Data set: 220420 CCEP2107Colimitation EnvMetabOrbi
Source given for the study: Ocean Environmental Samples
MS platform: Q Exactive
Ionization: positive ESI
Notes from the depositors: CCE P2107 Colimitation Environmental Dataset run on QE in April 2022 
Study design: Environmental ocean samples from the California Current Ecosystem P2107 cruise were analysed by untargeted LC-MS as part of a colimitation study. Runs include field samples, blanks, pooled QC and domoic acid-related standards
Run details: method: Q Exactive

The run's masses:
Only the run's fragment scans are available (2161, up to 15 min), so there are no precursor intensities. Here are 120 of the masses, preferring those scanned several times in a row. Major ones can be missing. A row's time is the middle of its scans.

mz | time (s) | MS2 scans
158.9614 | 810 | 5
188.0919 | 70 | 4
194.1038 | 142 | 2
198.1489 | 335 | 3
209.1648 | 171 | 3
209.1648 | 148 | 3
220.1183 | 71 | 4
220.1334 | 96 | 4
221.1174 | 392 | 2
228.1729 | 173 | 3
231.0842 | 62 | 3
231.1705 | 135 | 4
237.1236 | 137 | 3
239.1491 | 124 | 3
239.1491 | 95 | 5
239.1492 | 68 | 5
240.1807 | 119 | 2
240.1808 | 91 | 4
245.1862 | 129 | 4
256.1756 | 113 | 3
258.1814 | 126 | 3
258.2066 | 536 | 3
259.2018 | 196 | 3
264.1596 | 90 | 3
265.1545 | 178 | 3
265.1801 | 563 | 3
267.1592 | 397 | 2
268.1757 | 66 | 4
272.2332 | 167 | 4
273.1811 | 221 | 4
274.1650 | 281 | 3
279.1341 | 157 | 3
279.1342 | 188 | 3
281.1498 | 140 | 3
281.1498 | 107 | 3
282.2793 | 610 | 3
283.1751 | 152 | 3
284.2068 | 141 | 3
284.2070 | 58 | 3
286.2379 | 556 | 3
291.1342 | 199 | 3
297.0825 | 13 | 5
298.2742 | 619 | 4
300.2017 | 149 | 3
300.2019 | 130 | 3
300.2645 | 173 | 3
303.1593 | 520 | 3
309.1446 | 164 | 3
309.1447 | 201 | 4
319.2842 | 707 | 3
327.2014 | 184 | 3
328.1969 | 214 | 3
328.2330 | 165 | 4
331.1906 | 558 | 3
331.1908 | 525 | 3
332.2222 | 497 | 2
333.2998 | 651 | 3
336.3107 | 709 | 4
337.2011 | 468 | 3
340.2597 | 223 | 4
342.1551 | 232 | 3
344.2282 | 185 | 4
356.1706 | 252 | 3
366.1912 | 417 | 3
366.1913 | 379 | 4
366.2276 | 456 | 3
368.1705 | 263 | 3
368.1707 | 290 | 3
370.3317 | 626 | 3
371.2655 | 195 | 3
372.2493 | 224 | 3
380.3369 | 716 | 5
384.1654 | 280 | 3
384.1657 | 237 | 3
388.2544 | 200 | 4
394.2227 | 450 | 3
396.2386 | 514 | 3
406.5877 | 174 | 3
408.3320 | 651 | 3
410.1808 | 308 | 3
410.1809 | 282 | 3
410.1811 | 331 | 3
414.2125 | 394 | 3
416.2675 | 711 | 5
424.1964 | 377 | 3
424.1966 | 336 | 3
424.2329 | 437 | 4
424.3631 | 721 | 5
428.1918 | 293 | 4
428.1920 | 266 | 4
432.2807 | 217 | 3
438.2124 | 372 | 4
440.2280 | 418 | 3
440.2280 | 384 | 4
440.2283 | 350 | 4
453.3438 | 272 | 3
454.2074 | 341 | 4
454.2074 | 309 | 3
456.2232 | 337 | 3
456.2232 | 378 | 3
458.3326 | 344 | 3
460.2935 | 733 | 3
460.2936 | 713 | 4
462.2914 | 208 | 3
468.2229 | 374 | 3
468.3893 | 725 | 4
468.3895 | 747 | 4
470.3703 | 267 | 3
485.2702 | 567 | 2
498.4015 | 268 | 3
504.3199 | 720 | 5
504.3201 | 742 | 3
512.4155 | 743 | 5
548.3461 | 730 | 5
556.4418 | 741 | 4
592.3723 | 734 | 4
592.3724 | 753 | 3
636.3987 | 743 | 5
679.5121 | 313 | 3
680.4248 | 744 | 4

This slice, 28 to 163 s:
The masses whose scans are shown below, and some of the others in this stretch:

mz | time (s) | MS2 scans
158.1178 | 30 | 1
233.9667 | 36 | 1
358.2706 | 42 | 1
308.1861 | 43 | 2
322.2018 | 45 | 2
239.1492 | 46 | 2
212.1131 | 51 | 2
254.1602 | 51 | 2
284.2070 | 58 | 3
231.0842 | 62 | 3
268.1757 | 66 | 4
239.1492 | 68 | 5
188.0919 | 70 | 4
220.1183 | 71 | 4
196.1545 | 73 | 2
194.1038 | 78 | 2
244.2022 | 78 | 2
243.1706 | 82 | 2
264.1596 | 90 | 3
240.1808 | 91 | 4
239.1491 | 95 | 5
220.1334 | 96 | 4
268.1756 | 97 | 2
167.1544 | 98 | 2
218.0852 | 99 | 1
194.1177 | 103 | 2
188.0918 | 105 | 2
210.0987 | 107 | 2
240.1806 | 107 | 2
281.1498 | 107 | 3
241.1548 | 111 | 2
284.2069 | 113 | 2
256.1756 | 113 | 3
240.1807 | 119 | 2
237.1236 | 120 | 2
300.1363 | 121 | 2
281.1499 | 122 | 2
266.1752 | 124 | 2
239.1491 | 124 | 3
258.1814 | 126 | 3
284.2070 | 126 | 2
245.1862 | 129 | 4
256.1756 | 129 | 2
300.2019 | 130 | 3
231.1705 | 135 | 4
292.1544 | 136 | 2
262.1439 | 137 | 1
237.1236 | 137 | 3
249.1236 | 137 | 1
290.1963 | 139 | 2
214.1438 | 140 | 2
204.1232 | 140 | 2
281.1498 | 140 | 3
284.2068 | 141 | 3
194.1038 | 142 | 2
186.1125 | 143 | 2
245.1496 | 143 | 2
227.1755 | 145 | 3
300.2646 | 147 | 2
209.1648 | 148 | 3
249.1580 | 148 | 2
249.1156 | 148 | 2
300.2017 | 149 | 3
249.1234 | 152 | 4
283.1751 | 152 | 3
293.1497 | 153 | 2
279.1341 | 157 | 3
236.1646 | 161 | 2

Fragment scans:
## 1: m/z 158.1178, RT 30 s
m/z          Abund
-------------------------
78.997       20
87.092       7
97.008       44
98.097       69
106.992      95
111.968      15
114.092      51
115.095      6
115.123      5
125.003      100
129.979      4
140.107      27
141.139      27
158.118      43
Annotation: Tentative composition C8H16NO2+. This spectrum alone may not be enough to confirm it. Much of the strong signal is not assigned to this ion.

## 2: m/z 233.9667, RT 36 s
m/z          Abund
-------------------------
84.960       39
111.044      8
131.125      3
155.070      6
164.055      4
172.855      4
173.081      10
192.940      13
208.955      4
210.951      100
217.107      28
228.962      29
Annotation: Reads as inorganic or metal-containing ion.

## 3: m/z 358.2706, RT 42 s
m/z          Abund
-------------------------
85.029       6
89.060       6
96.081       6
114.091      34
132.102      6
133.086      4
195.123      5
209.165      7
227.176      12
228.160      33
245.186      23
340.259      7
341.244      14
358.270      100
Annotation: Tentatively 6-[6-(6-aminohexanoylamino)hexanoylamino]hexanoic acid, NCCCCCC(=O)NCCCCCC(=O)NCCCCCC(=O)O (C18H35N3O4, [M+H]+).
Structure candidates for C18H35N3O4 [M+H]+, most likely first:
  0.61 6-[6-(6-aminohexanoylamino)hexanoylamino]hexanoic acid, NCCCCCC(=O)NCCCCCC(=O)NCCCCCC(=O)O
  0.39 not listed
Peak assignments:
  85.029: C4H5O2+
  96.081: C6H10N+
  114.091: C6H12NO+
  132.102: C6H14NO2+
  209.165: C12H21N2O+
  227.176: C12H23N2O2+
  228.160: C12H22NO3+
  245.186: C12H25N2O3+
  340.259: C18H34N3O3+
  341.244: C18H33N2O4+
  358.270: C18H36N3O4+ precursor

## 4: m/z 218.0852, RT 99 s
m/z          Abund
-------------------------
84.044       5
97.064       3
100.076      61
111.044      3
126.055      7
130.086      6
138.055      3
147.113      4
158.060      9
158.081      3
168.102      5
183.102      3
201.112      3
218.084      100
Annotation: Tentative formulas, best first: C9H16NO3S+, score 0.56. If C9H16NO3S+: fragments: 168.102 C9H14NO2+, 158.081 C7H12NO3+, 138.055 C7H8NO2+, 130.086 C6H12NO2+, 126.055 C6H8NO2+, 111.044 C6H7O2+, 100.076 C5H10NO+, 97.064 C6H9O+, 84.044 C4H6NO+. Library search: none.

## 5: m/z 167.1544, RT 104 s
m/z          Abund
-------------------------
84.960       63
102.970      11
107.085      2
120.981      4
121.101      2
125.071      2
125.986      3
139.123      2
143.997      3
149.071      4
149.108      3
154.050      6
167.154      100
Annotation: The ion is C10H19N2+. A better scan would help confirm this.

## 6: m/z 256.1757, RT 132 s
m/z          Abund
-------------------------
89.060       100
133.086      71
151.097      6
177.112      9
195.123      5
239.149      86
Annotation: pentaethylene glycol, OCCOCCOCCOCCOCCO; C10H22O6, [M+NH4]+. No standard was run. Likely class: Organooxygen compounds.
Structure candidates for C10H22O6 [M+NH4]+, most likely first:
  0.91 pentaethylene glycol, OCCOCCOCCOCCOCCO
  0.09 not listed
Peak assignments:
  89.060: C4H9O2+
  133.086: C6H13O3+
  151.097: C6H15O4+
  177.112: C8H17O4+
  195.123: C8H19O5+
  239.149: C10H23O6+

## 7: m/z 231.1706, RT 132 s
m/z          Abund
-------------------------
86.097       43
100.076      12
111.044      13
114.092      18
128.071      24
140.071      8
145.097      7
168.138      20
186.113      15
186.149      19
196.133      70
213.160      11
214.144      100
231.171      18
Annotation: Likely formula C11H22N2O3 ([M+H]+, ion C11H23N2O3+).
Structure candidates for C11H22N2O3 [M+H]+, most likely first:
  0.14 NC(=O)CCCCC(=O)NCCCCCO (in silico)
  0.86 not listed
Peak assignments:
  86.097: C5H12N+
  100.076: C5H10NO+
  111.044: C6H7O2+
  114.092: C6H12NO+
  128.071: C6H10NO2+
  145.097: C6H13N2O2+
  168.138: C10H18NO+
  186.113: C9H16NO3+
  186.149: C10H20NO2+
  196.133: C11H18NO2+
  213.160: C11H21N2O2+
  214.144: C11H20NO3+
  231.171: C11H23N2O3+ precursor

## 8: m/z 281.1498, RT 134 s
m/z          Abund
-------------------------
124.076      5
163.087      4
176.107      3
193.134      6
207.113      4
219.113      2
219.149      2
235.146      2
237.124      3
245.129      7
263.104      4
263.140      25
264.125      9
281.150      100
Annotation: The ion is C14H21N2O4+.
Peak assignments:
  124.076: C7H10NO+
  163.087: C9H11N2O+
  176.107: C11H14NO+
  193.134: C11H17N2O+
  207.113: C11H15N2O2+
  219.113: C12H15N2O2+
  219.149: C13H19N2O+
  237.124: C12H17N2O3+
  245.129: C14H17N2O2+
  263.140: C14H19N2O3+
  281.150: C14H21N2O4+ precursor

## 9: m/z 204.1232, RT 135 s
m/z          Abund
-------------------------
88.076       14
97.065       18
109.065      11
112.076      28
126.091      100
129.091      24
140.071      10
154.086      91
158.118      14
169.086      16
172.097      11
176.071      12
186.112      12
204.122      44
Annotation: The ion is C9H18NO4+.
Peak assignments:
  97.065: C6H9O+
  109.065: C7H9O+
  129.091: C7H13O2+
  154.086: C8H12NO2+
  158.118: C8H16NO2+
  169.086: C9H13O3+
  172.097: C8H14NO3+
  186.112: C9H16NO3+
  204.122: C9H18NO4+ precursor

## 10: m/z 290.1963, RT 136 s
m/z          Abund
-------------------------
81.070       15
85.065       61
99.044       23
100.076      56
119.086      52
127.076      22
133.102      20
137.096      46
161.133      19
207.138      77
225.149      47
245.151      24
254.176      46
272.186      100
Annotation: The ion is C14H28NO5+.
Peak assignments:
  81.070: C6H9+
  85.065: C5H9O+
  99.044: C5H7O2+
  100.076: C5H10NO+
  119.086: C9H11+
  127.076: C7H11O2+
  133.102: C10H13+
  137.096: C9H13O+
  161.133: C12H17+
  207.138: C13H19O2+
  225.149: C13H21O3+
  254.176: C14H24NO3+
  272.186: C14H26NO4+

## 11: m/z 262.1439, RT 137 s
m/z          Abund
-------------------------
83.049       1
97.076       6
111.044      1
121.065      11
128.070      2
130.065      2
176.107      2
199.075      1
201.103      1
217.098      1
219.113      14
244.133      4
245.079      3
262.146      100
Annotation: Precursor loses H2O to 244.133. Fragments with one fitting formula: 130.065 C9H8N+, 128.070 C6H10NO2+, 121.065 C8H9O+, 111.044 C6H7O2+, 97.076 C5H9N2+, 83.049 C5H7O+. No confident formula. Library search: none.

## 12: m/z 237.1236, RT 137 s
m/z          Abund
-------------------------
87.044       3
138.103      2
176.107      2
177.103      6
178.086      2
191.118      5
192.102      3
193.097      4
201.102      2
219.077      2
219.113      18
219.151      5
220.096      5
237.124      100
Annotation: The ion is C12H17N2O3+.
Peak assignments:
  87.044: C4H7O2+
  176.107: C11H14NO+
  177.103: C10H13N2O+
  178.086: C10H12NO2+
  191.118: C11H15N2O+
  192.102: C11H14NO2+
  193.097: C10H13N2O2+
  201.102: C12H13N2O+
  219.113: C12H15N2O2+
  220.096: C12H14NO3+
  237.124: C12H17N2O3+ precursor

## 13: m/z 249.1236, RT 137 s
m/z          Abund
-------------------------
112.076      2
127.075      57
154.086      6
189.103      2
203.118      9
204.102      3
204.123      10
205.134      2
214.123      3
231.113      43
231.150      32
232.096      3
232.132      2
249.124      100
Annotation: The ion is C13H17N2O3+.
Structure candidates, most likely first:
  0.05 CC(NCCc1c[nH]c2ccc(O)cc12)C(=O)O as [M+H]+
  0.04 jenamidine B, CC(=CC(C)O)C1=CC(=O)N2CCCC(=O)C2(O)N1 as [M+H-H2O]+
  0.03 Cc1c(CO)c2c(n1C)C(=O)C=C(N(C)C)C2=O as [M+H]+
  0.88 not listed
Peak assignments:
  127.075: C7H11O2+
  154.086: C8H12NO2+
  203.118: C12H15N2O+
  204.102: C12H14NO2+
  205.134: C12H17N2O+
  231.113: C13H15N2O2+
  232.096: C13H14NO3+
  249.124: C13H17N2O3+ precursor

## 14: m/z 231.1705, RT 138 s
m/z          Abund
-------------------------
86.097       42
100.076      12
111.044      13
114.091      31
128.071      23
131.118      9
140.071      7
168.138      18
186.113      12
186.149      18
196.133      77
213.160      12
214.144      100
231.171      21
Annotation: The ion is C11H23N2O3+. Likely class: Fatty Acyls.
Peak assignments:
  86.097: C5H12N+
  100.076: C5H10NO+
  111.044: C6H7O2+
  114.091: C6H12NO+
  128.071: C6H10NO2+
  131.118: C6H15N2O+
  168.138: C10H18NO+
  186.113: C9H16NO3+
  186.149: C10H20NO2+
  196.133: C11H18NO2+
  213.160: C11H21N2O2+
  214.144: C11H20NO3+
  231.171: C11H23N2O3+ precursor

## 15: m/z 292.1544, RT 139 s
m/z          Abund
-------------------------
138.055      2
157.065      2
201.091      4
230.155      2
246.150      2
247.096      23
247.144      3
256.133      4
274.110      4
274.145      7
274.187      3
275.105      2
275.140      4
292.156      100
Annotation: The ion is C16H22NO4+.
Peak assignments:
  138.055: C7H8NO2+
  157.065: C11H9O+
  201.091: C13H13O2+
  230.155: C15H20NO+
  246.150: C15H20NO2+
  247.096: C14H15O4+
  256.133: C16H18NO2+
  274.145: C16H20NO3+
  292.156: C16H22NO4+ precursor

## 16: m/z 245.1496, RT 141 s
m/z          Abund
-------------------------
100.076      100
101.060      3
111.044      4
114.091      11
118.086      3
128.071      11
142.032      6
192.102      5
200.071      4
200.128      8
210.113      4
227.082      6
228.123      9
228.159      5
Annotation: The ion is C11H21N2O4+.
Peak assignments:
  100.076: C5H10NO+
  111.044: C6H7O2+
  114.091: C6H12NO+
  128.071: C6H10NO2+
  192.102: C11H14NO2+
  200.128: C10H18NO3+
  210.113: C11H16NO3+
  228.123: C11H18NO4+

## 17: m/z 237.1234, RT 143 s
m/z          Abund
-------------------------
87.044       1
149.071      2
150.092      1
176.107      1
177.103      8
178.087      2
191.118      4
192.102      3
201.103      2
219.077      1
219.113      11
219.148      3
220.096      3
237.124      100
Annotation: The ion is C12H17N2O3+.
Peak assignments:
  87.044: C4H7O2+
  149.071: C8H9N2O+
  150.092: C9H12NO+
  176.107: C11H14NO+
  177.103: C10H13N2O+
  178.087: C10H12NO2+
  191.118: C11H15N2O+
  192.102: C11H14NO2+
  201.103: C12H13N2O+
  219.113: C12H15N2O2+
  220.096: C12H14NO3+
  237.124: C12H17N2O3+ precursor

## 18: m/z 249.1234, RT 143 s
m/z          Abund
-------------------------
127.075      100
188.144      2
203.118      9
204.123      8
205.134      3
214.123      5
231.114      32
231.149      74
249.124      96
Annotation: The ion is C13H17N2O3+.
Structure candidates, most likely first:
  0.05 CC(NCCc1c[nH]c2ccc(O)cc12)C(=O)O as [M+H]+
  0.04 jenamidine B, CC(=CC(C)O)C1=CC(=O)N2CCCC(=O)C2(O)N1 as [M+H-H2O]+
  0.03 Cc1c(CO)c2c(n1C)C(=O)C=C(N(C)C)C2=O as [M+H]+
  0.88 not listed
Peak assignments:
  127.075: C7H11O2+
  203.118: C12H15N2O+
  231.114: C13H15N2O2+
  249.124: C13H17N2O3+ precursor

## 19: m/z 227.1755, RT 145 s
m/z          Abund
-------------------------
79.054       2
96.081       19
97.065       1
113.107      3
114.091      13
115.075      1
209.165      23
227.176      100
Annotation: The ion is C12H23N2O2+.
Peak assignments:
  79.054: C6H7+
  96.081: C6H10N+
  113.107: C6H13N2+
  114.091: C6H12NO+
  209.165: C12H21N2O+
  227.176: C12H23N2O2+ precursor

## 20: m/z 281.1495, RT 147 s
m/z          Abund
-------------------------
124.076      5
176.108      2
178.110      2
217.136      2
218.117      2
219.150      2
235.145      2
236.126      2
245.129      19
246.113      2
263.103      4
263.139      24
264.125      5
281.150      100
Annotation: The ion is C14H21N2O4+.
Peak assignments:
  124.076: C7H10NO+
  176.108: C11H14NO+
  218.117: C13H16NO2+
  219.150: C13H19N2O+
  235.145: C13H19N2O2+
  245.129: C14H17N2O2+
  246.113: C14H16NO3+
  263.139: C14H19N2O3+
  281.150: C14H21N2O4+ precursor

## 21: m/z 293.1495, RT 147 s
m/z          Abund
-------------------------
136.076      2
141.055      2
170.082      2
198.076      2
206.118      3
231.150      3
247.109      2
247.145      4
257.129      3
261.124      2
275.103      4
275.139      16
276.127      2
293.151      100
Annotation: The ion is C15H21N2O4+.
Peak assignments:
  136.076: C8H10NO+
  141.055: C7H9O3+
  170.082: C8H12NO3+
  198.076: C9H12NO4+
  206.118: C12H16NO2+
  231.150: C14H19N2O+
  247.109: C13H15N2O3+
  247.145: C14H19N2O2+
  257.129: C15H17N2O2+
  261.124: C14H17N2O3+
  275.139: C15H19N2O3+
  293.151: C15H21N2O4+ precursor

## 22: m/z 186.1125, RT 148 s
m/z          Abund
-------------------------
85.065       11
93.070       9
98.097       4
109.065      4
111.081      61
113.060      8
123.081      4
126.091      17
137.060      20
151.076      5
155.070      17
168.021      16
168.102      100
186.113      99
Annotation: The ion is C9H16NO3+.
Peak assignments:
  85.065: C5H9O+
  93.070: C7H9+
  109.065: C7H9O+
  111.081: C7H11O+
  113.060: C6H9O2+
  126.091: C7H12NO+
  137.060: C8H9O2+
  151.076: C9H11O2+
  155.070: C8H11O3+
  168.102: C9H14NO2+
  186.113: C9H16NO3+ precursor

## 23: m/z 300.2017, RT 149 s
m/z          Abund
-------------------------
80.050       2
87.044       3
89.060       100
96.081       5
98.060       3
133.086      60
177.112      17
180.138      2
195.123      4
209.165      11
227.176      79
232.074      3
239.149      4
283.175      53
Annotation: Hexaethylene glycol, OCCOCCOCCOCCOCCOCCO; C12H26O7, [M+NH4]+. No standard was run. Likely class: Organooxygen compounds.
Structure candidates for C12H26O7 [M+NH4]+, most likely first:
  0.91 Hexaethylene glycol, OCCOCCOCCOCCOCCOCCO
  0.09 not listed
Peak assignments:
  89.060: C4H9O2+
  133.086: C6H13O3+
  239.149: C10H23O6+
  283.175: C12H27O7+

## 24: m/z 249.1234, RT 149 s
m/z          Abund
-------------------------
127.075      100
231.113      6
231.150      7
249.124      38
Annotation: The ion is C13H17N2O3+.
Peak assignments:
  127.075: C7H11O2+
  231.113: C13H15N2O2+
  249.124: C13H17N2O3+ precursor

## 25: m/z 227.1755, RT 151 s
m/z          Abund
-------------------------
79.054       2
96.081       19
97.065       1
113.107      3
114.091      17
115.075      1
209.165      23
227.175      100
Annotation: The ion is C12H23N2O2+.
Peak assignments:
  79.054: C6H7+
  96.081: C6H10N+
  113.107: C6H13N2+
  114.091: C6H12NO+
  209.165: C12H21N2O+
  227.175: C12H23N2O2+ precursor

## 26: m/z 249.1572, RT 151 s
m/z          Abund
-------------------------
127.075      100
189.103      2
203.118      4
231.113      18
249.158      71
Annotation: The ion is C12H22N2NaO2+. Another ion of the same compound would help confirm this.
Peak assignments:
  127.075: C7H11O2+
  249.158: C12H22N2NaO2+ precursor

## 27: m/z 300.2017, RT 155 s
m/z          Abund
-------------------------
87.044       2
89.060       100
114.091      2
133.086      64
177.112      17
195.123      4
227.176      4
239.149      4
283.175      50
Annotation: Hexaethylene glycol, OCCOCCOCCOCCOCCOCCO; C12H26O7, [M+NH4]+. No standard was run.
Structure candidates for C12H26O7 [M+NH4]+, most likely first:
  0.95 Hexaethylene glycol, OCCOCCOCCOCCOCCOCCO
  0.05 not listed
Peak assignments:
  89.060: C4H9O2+
  133.086: C6H13O3+
  283.175: C12H27O7+

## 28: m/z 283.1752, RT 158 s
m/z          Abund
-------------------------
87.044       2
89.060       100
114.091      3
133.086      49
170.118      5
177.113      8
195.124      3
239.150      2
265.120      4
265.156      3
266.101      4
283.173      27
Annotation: Elutes with scan 23, and together they fit one molecule, C12H26O7, as [M+NH4]+ there and [M+H]+ here. [M+H]+, C12H26O7, OCCOCCOCCOCCOCCOCCO, Hexaethylene glycol [level 2].
Peak assignments:
  87.044: C4H7O2+
  89.060: C4H9O2+
  133.086: C6H13O3+
  177.113: C8H17O4+
  195.124: C8H19O5+
  239.150: C10H23O6+
  283.173: C12H27O7+ precursor

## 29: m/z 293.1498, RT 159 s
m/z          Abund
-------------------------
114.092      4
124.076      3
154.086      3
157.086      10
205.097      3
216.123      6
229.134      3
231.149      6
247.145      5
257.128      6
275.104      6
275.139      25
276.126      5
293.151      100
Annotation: The ion is C15H21N2O4+.
Peak assignments:
  114.092: C6H12NO+
  124.076: C7H10NO+
  154.086: C8H12NO2+
  157.086: C8H13O3+
  205.097: C11H13N2O2+
  216.123: C10H18NO4+
  229.134: C14H17N2O+
  231.149: C14H19N2O+
  247.145: C14H19N2O2+
  257.128: C15H17N2O2+
  275.139: C15H19N2O3+
  293.151: C15H21N2O4+ precursor

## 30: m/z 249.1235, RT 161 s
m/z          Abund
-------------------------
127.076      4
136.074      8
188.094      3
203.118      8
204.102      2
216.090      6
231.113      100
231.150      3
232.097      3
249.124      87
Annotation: The ion is C13H17N2O3+.
Peak assignments:
  127.076: C7H11O2+
  203.118: C12H15N2O+
  231.113: C13H15N2O2+
  249.124: C13H17N2O3+ precursor

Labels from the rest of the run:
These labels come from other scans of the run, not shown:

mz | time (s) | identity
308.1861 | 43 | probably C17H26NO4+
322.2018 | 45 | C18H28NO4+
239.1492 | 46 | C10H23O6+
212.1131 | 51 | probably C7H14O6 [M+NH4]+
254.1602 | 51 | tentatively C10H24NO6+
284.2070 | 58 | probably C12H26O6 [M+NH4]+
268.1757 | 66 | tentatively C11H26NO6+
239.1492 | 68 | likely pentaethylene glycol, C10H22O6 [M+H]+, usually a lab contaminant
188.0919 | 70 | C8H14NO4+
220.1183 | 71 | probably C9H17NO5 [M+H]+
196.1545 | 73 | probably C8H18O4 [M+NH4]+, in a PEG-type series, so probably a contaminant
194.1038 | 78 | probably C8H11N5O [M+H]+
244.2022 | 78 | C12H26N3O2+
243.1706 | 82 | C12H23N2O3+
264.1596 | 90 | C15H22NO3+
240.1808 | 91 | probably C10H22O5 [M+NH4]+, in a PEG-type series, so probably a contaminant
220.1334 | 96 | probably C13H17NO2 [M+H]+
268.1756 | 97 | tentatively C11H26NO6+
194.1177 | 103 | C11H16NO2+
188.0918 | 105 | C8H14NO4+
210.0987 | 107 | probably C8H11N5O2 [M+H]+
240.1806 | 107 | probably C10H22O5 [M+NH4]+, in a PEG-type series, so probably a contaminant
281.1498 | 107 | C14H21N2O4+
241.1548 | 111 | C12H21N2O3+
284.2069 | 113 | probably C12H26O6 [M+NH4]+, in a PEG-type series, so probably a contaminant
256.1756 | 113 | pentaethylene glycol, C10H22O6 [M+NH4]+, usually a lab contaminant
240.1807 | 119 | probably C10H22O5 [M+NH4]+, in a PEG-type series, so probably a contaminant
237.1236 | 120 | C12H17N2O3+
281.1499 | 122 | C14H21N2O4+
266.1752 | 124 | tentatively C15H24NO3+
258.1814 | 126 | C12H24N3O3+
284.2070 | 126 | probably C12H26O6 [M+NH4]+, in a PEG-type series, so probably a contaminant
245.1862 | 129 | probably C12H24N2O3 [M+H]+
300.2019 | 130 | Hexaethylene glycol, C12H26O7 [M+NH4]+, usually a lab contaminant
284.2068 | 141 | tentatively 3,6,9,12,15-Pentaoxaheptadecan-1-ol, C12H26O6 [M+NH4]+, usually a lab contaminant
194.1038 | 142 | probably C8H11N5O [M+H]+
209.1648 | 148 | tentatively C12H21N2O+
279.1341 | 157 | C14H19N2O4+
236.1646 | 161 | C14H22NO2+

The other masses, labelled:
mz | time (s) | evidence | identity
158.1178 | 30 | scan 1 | tentatively C8H16NO2+ (the spectrum may be mixed)
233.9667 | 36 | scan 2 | probably an inorganic or metal-containing ion
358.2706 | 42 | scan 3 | tentatively 6-[6-(6-aminohexanoylamino)hexanoylamino]hexanoic acid, C18H35N3O4 [M+H]+, usually a lab contaminant
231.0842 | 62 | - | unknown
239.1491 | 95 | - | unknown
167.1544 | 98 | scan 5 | probably C10H19N2+
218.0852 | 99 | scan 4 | unknown
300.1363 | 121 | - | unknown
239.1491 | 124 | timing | probably [M+H]+ of the molecule that gives 256.1756 (pentaethylene glycol), usually a lab contaminant
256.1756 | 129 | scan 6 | pentaethylene glycol, C10H22O6 [M+NH4]+, usually a lab contaminant
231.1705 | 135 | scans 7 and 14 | probably C11H22N2O3 [M+H]+
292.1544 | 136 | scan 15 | C16H22NO4+
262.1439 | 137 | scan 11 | unknown
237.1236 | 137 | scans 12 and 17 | C12H17N2O3+
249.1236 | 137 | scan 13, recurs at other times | C13H17N2O3+ (perhaps background, or a peak's tail)
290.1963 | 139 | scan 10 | C14H28NO5+
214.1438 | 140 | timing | probably [M+H-NH3]+ of the molecule that gives 231.1705 (C11H22N2O3)
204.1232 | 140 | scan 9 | C9H18NO4+
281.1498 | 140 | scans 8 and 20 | C14H21N2O4+
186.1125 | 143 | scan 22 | C9H16NO3+
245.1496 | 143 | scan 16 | C11H21N2O4+
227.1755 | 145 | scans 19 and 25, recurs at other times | C12H23N2O2+ (perhaps background, or a peak's tail)
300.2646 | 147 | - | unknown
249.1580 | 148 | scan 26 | probably C12H22N2NaO2+
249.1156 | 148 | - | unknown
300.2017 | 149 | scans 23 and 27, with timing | probably [M+NH4]+ of the molecule that gives 283.1751 (putatively Hexaethylene glycol), usually a lab contaminant
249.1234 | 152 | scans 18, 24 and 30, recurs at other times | C13H17N2O3+ (perhaps background, or a peak's tail)
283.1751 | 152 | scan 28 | putatively Hexaethylene glycol, C12H26O7 [M+H]+, usually a lab contaminant
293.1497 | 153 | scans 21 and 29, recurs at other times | C15H21N2O4+ (perhaps background, or a peak's tail)

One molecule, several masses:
- At 129 s, 2 masses probably come from one molecule, pentaethylene glycol (C10H22O6), usually a lab contaminant: 256.1756 [M+NH4]+ and 239.1491 [M+H]+.
- At 135 s, 2 masses probably come from one molecule, C11H22N2O3: 231.1705 [M+H]+ and 214.1438 [M+H-NH3]+.
- At 152 s, 2 masses probably come from one molecule, putatively Hexaethylene glycol (C12H26O7), usually a lab contaminant: 283.1751 [M+H]+ and 300.2017 [M+NH4]+.